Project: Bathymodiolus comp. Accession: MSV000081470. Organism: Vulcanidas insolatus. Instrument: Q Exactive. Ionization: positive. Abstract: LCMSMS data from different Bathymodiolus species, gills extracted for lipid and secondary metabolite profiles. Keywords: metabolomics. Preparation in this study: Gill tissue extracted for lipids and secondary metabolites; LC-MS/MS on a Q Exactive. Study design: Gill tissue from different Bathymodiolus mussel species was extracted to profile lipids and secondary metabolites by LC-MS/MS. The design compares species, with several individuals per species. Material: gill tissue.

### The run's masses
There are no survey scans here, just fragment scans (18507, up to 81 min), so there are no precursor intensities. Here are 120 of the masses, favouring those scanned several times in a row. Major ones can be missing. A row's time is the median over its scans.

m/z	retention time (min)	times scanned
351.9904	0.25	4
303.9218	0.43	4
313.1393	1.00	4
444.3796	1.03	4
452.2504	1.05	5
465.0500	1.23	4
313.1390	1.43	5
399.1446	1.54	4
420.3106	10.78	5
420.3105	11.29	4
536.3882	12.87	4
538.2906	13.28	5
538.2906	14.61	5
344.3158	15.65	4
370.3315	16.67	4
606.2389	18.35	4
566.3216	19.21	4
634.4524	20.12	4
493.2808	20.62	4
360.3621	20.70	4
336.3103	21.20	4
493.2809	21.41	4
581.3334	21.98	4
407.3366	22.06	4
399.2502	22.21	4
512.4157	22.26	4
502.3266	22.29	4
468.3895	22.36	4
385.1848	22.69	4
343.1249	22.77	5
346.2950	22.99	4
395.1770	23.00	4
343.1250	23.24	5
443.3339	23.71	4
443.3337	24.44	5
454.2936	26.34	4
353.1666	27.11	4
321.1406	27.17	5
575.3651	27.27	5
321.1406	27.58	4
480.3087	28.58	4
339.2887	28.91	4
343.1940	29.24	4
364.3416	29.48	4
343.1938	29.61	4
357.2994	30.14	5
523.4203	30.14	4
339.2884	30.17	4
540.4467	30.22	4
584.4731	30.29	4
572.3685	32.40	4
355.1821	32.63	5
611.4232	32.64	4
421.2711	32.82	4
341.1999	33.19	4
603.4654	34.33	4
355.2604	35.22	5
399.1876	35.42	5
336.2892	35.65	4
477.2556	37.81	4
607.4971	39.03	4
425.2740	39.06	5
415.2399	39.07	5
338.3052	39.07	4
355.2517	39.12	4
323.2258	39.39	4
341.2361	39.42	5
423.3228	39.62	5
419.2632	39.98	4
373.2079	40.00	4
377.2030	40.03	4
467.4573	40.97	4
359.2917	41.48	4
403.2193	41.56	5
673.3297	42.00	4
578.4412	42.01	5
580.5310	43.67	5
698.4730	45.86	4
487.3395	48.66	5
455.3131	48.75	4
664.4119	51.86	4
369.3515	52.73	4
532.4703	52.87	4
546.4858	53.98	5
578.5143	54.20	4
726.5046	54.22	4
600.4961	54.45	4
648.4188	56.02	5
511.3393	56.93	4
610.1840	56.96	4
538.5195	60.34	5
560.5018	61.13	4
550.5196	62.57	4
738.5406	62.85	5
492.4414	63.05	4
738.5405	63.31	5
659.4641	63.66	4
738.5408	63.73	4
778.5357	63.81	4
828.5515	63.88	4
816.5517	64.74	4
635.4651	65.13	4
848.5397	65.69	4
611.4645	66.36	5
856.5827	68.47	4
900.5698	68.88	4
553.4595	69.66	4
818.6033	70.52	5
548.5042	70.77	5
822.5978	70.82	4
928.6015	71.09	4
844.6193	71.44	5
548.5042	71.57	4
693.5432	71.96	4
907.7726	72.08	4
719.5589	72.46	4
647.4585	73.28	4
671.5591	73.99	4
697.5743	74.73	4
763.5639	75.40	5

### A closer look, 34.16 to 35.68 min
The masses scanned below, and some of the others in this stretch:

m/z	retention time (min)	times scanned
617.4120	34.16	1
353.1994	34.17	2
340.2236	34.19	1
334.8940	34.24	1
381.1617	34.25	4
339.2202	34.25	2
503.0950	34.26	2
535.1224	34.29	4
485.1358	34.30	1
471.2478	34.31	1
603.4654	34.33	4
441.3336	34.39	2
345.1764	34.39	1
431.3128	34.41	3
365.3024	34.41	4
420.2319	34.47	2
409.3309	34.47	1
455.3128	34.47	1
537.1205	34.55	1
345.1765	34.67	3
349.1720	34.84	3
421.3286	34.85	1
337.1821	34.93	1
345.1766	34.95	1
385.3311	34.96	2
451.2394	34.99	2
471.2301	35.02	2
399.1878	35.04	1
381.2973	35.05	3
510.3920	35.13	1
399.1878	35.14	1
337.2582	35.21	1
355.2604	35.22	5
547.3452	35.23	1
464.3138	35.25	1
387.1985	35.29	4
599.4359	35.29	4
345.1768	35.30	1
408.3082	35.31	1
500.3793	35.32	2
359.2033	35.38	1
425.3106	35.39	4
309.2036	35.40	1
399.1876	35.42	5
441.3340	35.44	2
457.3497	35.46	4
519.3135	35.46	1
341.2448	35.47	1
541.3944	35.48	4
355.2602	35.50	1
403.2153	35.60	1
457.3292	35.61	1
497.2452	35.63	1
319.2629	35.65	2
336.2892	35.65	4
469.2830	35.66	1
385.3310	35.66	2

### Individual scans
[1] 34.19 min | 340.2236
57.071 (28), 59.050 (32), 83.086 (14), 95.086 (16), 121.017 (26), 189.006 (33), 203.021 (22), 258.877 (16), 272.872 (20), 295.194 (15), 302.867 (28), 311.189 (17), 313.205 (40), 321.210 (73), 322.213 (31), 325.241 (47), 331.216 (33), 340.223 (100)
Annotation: By mass alone: 95.086 C7H11+, 83.086 C6H11+. No confident formula. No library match.

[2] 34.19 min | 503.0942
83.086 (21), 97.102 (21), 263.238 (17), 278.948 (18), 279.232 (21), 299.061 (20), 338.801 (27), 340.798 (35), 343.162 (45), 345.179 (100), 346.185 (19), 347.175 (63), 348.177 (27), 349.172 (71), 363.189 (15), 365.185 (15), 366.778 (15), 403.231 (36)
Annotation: By mass alone: 97.102 C7H13+, 83.086 C6H11+. No confident formula. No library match.

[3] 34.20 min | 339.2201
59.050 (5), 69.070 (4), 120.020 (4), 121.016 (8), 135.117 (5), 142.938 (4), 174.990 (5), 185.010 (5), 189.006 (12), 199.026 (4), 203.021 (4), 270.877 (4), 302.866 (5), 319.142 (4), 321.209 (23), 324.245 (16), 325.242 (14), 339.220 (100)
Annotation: By mass alone: 135.117 C10H15+, 69.070 C5H9+, 59.050 C3H7O+. No confident formula. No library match.

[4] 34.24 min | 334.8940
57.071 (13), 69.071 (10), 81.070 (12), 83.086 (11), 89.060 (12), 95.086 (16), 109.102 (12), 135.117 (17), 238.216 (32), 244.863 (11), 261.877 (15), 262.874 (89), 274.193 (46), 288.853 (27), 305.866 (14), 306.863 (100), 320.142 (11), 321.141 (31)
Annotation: Neutral losses: C2H4 to 306.863, C2H6O to 288.853. By mass alone: 109.102 C8H13+, 95.086 C7H11+, 89.060 C4H9O2+, 83.086 C6H11+, 81.070 C6H9+, 69.071 C5H9+. No confident formula. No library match.

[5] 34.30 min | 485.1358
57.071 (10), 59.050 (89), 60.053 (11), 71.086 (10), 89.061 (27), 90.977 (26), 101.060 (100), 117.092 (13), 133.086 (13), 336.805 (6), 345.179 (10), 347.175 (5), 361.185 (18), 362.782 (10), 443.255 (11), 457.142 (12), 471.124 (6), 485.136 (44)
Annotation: Neutral losses: CO to 457.142. By mass alone: 133.086 C6H13O3+, 117.092 C6H13O2+, 101.060 C5H9O2+. No confident formula. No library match.

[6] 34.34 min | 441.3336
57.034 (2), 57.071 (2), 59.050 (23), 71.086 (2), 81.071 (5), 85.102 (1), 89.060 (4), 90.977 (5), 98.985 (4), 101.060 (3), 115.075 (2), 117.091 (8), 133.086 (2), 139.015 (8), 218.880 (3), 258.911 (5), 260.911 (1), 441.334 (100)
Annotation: By mass alone: 133.086 C6H13O3+, 117.091 C6H13O2+, 115.075 C6H11O2+, 101.060 C5H9O2+, 89.060 C4H9O2+, 81.071 C6H9+, 71.086 C5H11+, 57.071 C4H9+. Commonly read as 89.060 (polyethylene glycol unit), though other structures fit. No confident formula. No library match.

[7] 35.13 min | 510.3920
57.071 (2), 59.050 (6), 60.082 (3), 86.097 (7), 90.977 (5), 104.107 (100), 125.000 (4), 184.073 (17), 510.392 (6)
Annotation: Likely formula C26H56NO6P ([M+H]+, ion C26H57NO6P+). (p = 0.88). Class: Glycerophospholipids.
Peak formulas, by exact mass:
59.050 = C3H7O+
86.097 = C5H12N+
104.107 = C5H14NO+
184.073 = C5H15NO4P+
510.392 = C26H57NO6P+ precursor

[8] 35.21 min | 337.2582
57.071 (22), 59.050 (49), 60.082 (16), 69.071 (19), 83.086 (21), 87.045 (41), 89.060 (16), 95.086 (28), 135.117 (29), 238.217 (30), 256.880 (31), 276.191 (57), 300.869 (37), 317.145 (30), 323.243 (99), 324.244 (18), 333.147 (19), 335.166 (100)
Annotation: By mass alone: 95.086 C7H11+, 89.060 C4H9O2+, 87.045 C4H7O2+, 83.086 C6H11+, 69.071 C5H9+, 60.082 C3H10N+. Commonly read as 89.060 (polyethylene glycol unit), though other structures fit. No confident formula. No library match.

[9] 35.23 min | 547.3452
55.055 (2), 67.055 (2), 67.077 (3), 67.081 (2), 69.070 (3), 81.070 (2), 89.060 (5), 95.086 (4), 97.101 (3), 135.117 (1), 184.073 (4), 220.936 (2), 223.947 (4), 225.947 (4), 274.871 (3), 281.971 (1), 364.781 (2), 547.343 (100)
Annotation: By mass alone: 97.101 C7H13+, 95.086 C7H11+, 89.060 C4H9O2+, 81.070 C6H9+, 69.070 C5H9+, 67.055 C5H7+, 55.055 C4H7+. Commonly read as 89.060 (polyethylene glycol unit), though other structures fit. No confident formula. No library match.

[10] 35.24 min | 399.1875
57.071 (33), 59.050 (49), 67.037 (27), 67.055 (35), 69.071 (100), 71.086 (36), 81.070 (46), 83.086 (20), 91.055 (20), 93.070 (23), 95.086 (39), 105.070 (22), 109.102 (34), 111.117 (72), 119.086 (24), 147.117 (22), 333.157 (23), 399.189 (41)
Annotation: By mass alone: 147.117 C11H15+, 119.086 C9H11+, 111.117 C8H15+, 109.102 C8H13+, 105.070 C8H9+, 95.086 C7H11+, 93.070 C7H9+, 91.055 C7H7+, 83.086 C6H11+, 81.070 C6H9+, 71.086 C5H11+, 69.071 C5H9+, 67.055 C5H7+, 59.050 C3H7O+, 57.071 C4H9+. Commonly read as 91.055 (benzyl or tropylium), though other structures fit. Formula candidates: C17H27N4O7+ 0.21. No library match.

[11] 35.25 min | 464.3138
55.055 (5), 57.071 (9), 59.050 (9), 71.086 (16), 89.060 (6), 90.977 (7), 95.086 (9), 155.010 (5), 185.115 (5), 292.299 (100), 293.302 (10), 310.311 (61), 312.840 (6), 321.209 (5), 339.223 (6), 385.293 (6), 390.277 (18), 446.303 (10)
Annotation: The ion is C23H47NO6P+. (p = 1.00). Class: Glycerophospholipids.
Peak formulas, by exact mass:
55.055 = C4H7+
57.071 = C4H9+
59.050 = C3H7O+
71.086 = C5H11+
95.086 = C7H11+
310.311 = C20H40NO+ (C3H7O5P lost)
390.277 = C20H41NO4P+ (C3H6O2 lost)
446.303 = C23H45NO5P+ (H2O lost)

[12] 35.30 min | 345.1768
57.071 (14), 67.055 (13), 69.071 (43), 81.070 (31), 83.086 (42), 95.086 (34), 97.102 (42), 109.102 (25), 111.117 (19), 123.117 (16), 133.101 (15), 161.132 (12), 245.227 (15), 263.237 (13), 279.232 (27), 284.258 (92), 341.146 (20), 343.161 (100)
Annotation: By mass alone: 161.132 C12H17+, 133.101 C10H13+, 123.117 C9H15+, 111.117 C8H15+, 109.102 C8H13+, 97.102 C7H13+, 95.086 C7H11+, 83.086 C6H11+, 81.070 C6H9+, 69.071 C5H9+, 67.055 C5H7+, 57.071 C4H9+. No confident formula. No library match.

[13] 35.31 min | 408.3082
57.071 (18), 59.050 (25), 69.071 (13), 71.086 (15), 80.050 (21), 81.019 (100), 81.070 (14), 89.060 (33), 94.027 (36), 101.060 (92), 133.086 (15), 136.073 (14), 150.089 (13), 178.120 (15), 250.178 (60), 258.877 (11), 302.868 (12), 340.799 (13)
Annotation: By mass alone: 133.086 C6H13O3+, 101.060 C5H9O2+, 89.060 C4H9O2+, 81.070 C6H9+, 80.050 C5H6N+, 71.086 C5H11+, 69.071 C5H9+. Commonly read as 89.060 (polyethylene glycol unit), though other structures fit. No confident formula. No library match.

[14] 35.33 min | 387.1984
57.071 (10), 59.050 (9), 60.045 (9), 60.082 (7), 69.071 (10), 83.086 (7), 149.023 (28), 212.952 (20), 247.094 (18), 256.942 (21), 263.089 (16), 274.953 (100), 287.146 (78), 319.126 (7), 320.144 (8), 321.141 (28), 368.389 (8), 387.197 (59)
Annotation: By mass alone: 83.086 C6H11+, 69.071 C5H9+, 60.045 C2H6NO+. No confident formula. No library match.

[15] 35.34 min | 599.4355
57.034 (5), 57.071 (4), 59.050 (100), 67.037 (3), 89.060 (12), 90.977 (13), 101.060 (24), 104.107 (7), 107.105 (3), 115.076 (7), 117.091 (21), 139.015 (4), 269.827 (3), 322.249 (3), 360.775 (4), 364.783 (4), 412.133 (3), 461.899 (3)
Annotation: [M+H]+ of C30H62O11; a weak lead is CC(O)COC(C)COC(C)COC(C)COC(C)COCC(C)OCC(C)OCC(C)OCC(C)OCC(C)O or something close to it. (p = 0.52). Class: Organooxygen compounds.
Peak formulas, by exact mass:
57.034 = C3H5O+
57.071 = C4H9+
59.050 = C3H7O+
89.060 = C4H9O2+
101.060 = C5H9O2+
115.076 = C6H11O2+
117.091 = C6H13O2+

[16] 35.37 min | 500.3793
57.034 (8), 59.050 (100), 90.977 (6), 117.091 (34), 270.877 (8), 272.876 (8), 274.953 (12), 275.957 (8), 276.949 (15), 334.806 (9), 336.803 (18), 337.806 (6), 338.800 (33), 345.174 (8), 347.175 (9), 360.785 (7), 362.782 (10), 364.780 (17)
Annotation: Likely PPG (8), CC(O)COC(C)COC(C)COC(C)COC(C)COC(C)COC(C)COC(C)CO (C24H50O9, [M+NH4]+). (p = 0.79). Class: Organooxygen compounds. A better scan would help confirm this.
Possible structures for C24H50O9 [M+NH4]+ (probability):
0.79 PPG (8), CC(O)COC(C)COC(C)COC(C)COC(C)COC(C)COC(C)COC(C)CO
0.21 none of these
Peak formulas, by exact mass:
57.034 = C3H5O+
59.050 = C3H7O+
117.091 = C6H13O2+

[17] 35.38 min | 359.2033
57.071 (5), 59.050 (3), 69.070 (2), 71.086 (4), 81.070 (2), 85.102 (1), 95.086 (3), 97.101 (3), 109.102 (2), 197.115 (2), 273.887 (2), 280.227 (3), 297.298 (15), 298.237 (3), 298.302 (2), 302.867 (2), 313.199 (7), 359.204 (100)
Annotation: Neutral losses: CH2O2 to 313.199. By mass alone: 109.102 C8H13+, 97.101 C7H13+, 95.086 C7H11+, 85.102 C6H13+, 81.070 C6H9+, 71.086 C5H11+, 69.070 C5H9+, 59.050 C3H7O+. No confident formula. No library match.

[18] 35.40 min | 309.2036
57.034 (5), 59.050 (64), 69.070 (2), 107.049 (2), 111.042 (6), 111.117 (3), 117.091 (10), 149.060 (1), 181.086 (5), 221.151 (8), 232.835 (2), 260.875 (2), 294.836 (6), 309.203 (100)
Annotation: Tentatively 2,2,4-Trimethyl-1,3-pentadienol diisobutyrate, CC(C)C(=O)OCC(C)(C)C(OC(=O)C(C)C)C(C)C (C16H30O4, [M+Na]+). (p = 0.52).
Possible structures for C16H30O4 [M+Na]+ (probability):
0.52 2,2,4-Trimethyl-1,3-pentadienol diisobutyrate, CC(C)C(=O)OCC(C)(C)C(OC(=O)C(C)C)C(C)C
0.48 none of these
Peak formulas, by exact mass:
57.034 = C3H5O+
59.050 = C3H7O+
111.042 = C4H8NaO2+ (C12H22O2 lost)
111.117 = C8H15+ (C8H15NaO4 lost)
117.091 = C6H13O2+ (C10H17NaO2 lost)
309.203 = C16H30NaO4+ precursor

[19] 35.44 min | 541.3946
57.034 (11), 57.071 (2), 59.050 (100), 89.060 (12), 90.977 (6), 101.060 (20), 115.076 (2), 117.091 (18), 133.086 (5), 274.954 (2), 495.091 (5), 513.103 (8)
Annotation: Likely PPG (9), CC(O)COC(C)COC(C)COC(C)COC(C)COC(C)COC(C)COC(C)COC(C)CO or a close isomer (C27H56O10, [M+H]+). (p = 0.76). Class: Organooxygen compounds.
Possible structures for C27H56O10 [M+H]+ (probability):
0.36 PPG (9), CC(O)COC(C)COC(C)COC(C)COC(C)COC(C)COC(C)COC(C)COC(C)CO
0.64 none of these
Peak formulas, by exact mass:
57.034 = C3H5O+
59.050 = C3H7O+
89.060 = C4H9O2+
101.060 = C5H9O2+
117.091 = C6H13O2+
133.086 = C6H13O3+

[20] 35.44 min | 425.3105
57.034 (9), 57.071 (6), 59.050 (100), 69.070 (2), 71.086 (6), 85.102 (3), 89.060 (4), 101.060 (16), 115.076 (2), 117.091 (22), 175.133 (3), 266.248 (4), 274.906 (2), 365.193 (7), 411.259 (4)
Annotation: Likely PPG (7), CC(O)COC(C)COC(C)COC(C)COC(C)COC(C)COC(C)CO (C21H44O8, [M+H]+). (p = 0.71). Class: Organooxygen compounds.
Possible structures for C21H44O8 [M+H]+ (probability):
0.71 PPG (7), CC(O)COC(C)COC(C)COC(C)COC(C)COC(C)COC(C)CO
0.29 none of these
Peak formulas, by exact mass:
57.034 = C3H5O+
57.071 = C4H9+
59.050 = C3H7O+
71.086 = C5H11+
89.060 = C4H9O2+ (piece *COC(C)CO)
101.060 = C5H9O2+
117.091 = C6H13O2+

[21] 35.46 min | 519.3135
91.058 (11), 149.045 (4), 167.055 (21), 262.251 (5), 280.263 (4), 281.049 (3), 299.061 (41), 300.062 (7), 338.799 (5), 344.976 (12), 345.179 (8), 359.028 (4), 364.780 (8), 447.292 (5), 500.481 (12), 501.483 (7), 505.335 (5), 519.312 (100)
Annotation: Reads as siloxane background ion. A better scan would help confirm this. (p = 0.93)

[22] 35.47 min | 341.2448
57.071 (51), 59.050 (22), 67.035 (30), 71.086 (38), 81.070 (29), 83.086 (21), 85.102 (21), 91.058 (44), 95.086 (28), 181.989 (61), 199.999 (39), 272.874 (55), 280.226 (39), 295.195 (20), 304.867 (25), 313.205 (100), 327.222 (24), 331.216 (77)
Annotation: Best ion formula, uncertain: C21H34NaO2+. This ion alone may not settle the call.

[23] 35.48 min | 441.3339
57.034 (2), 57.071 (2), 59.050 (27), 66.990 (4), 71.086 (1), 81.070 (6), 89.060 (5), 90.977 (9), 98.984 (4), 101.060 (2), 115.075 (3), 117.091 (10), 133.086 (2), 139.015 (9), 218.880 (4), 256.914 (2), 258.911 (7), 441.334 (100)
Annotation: By mass alone: 133.086 C6H13O3+, 117.091 C6H13O2+, 115.075 C6H11O2+, 101.060 C5H9O2+, 89.060 C4H9O2+, 81.070 C6H9+, 57.071 C4H9+, 57.034 C3H5O+. Commonly read as 89.060 (polyethylene glycol unit), though other structures fit. No confident formula. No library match.

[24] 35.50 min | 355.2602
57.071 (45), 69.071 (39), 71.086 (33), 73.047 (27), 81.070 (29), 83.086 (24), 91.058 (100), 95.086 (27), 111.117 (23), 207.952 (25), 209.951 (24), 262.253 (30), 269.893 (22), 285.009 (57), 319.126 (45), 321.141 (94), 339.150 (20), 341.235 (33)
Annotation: By mass alone: 111.117 C8H15+, 95.086 C7H11+, 83.086 C6H11+, 81.070 C6H9+, 71.086 C5H11+, 69.071 C5H9+. No confident formula. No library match.

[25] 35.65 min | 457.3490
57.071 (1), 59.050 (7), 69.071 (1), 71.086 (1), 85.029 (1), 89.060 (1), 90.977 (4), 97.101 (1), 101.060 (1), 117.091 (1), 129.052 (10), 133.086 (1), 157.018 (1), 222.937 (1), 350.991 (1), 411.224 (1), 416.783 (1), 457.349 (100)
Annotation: By mass alone: 133.086 C6H13O3+, 117.091 C6H13O2+, 101.060 C5H9O2+, 97.101 C7H13+, 89.060 C4H9O2+, 85.029 C4H5O2+, 71.086 C5H11+, 69.071 C5H9+, 57.071 C4H9+. No confident formula. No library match.

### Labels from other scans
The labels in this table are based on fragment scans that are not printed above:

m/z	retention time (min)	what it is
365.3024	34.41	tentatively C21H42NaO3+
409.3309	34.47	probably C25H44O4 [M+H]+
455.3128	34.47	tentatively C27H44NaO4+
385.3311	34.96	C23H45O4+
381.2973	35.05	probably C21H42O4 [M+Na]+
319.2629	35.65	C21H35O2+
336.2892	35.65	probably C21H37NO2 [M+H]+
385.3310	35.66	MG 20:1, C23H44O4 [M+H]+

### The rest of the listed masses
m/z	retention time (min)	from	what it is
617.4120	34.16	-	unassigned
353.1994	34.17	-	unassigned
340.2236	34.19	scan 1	unassigned
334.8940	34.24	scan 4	unassigned
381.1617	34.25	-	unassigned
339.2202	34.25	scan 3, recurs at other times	unassigned (perhaps background, or a peak's tail)
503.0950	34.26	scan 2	unassigned
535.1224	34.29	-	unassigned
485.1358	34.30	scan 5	unassigned
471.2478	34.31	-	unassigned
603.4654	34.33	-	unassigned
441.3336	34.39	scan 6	unassigned
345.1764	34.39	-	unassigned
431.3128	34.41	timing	probably [M+Na]+ of the molecule that gives 409.3309 (C25H44O4)
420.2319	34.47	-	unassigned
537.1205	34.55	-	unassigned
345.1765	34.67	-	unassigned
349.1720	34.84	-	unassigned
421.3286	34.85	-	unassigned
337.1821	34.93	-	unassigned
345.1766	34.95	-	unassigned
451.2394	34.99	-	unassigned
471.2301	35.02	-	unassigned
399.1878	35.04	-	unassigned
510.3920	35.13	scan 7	probably C26H56NO6P [M+H]+
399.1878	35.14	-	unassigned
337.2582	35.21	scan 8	unassigned
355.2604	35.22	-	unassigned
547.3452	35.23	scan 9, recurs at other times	unassigned (perhaps background, or a peak's tail)
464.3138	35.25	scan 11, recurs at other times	C23H47NO6P+ (perhaps background, or a peak's tail)
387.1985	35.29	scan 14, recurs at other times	unassigned (perhaps background, or a peak's tail)
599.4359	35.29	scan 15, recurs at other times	tentatively CC(O)COC(C)COC(C)COC(C)COC(C)COCC(C)OCC(C)OCC(C)OCC(C)OCC(C)O or an isomer, C30H62O11 [M+H]+, usually a lab contaminant (perhaps background, or a peak's tail)
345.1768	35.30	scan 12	unassigned
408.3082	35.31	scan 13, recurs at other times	unassigned (perhaps background, or a peak's tail)
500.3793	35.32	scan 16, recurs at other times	likely PPG (8), C24H50O9 [M+NH4]+, usually a lab contaminant (perhaps background, or a peak's tail)
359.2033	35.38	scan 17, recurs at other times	unassigned (perhaps background, or a peak's tail)
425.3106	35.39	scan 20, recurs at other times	likely PPG (7), C21H44O8 [M+H]+, usually a lab contaminant (perhaps background, or a peak's tail)
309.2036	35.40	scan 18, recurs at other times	tentatively 2,2,4-Trimethyl-1,3-pentadienol diisobutyrate, C16H30O4 [M+Na]+, usually a lab contaminant (perhaps background, or a peak's tail)
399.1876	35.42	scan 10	unassigned
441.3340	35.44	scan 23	unassigned
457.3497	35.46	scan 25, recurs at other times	unassigned (perhaps background, or a peak's tail)
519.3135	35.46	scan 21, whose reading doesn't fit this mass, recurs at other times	unassigned (perhaps background, or a peak's tail)
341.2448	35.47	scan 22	tentatively C21H34NaO2+
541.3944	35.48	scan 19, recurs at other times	likely PPG (9) or an isomer, C27H56O10 [M+H]+, usually a lab contaminant (perhaps background, or a peak's tail)
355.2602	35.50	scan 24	unassigned
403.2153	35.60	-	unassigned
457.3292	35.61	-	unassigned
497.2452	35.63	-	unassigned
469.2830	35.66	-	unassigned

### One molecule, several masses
- At 34.47 min, 2 masses probably come from one molecule, C25H44O4: 409.3309 [M+H]+ and 431.3128 [M+Na]+.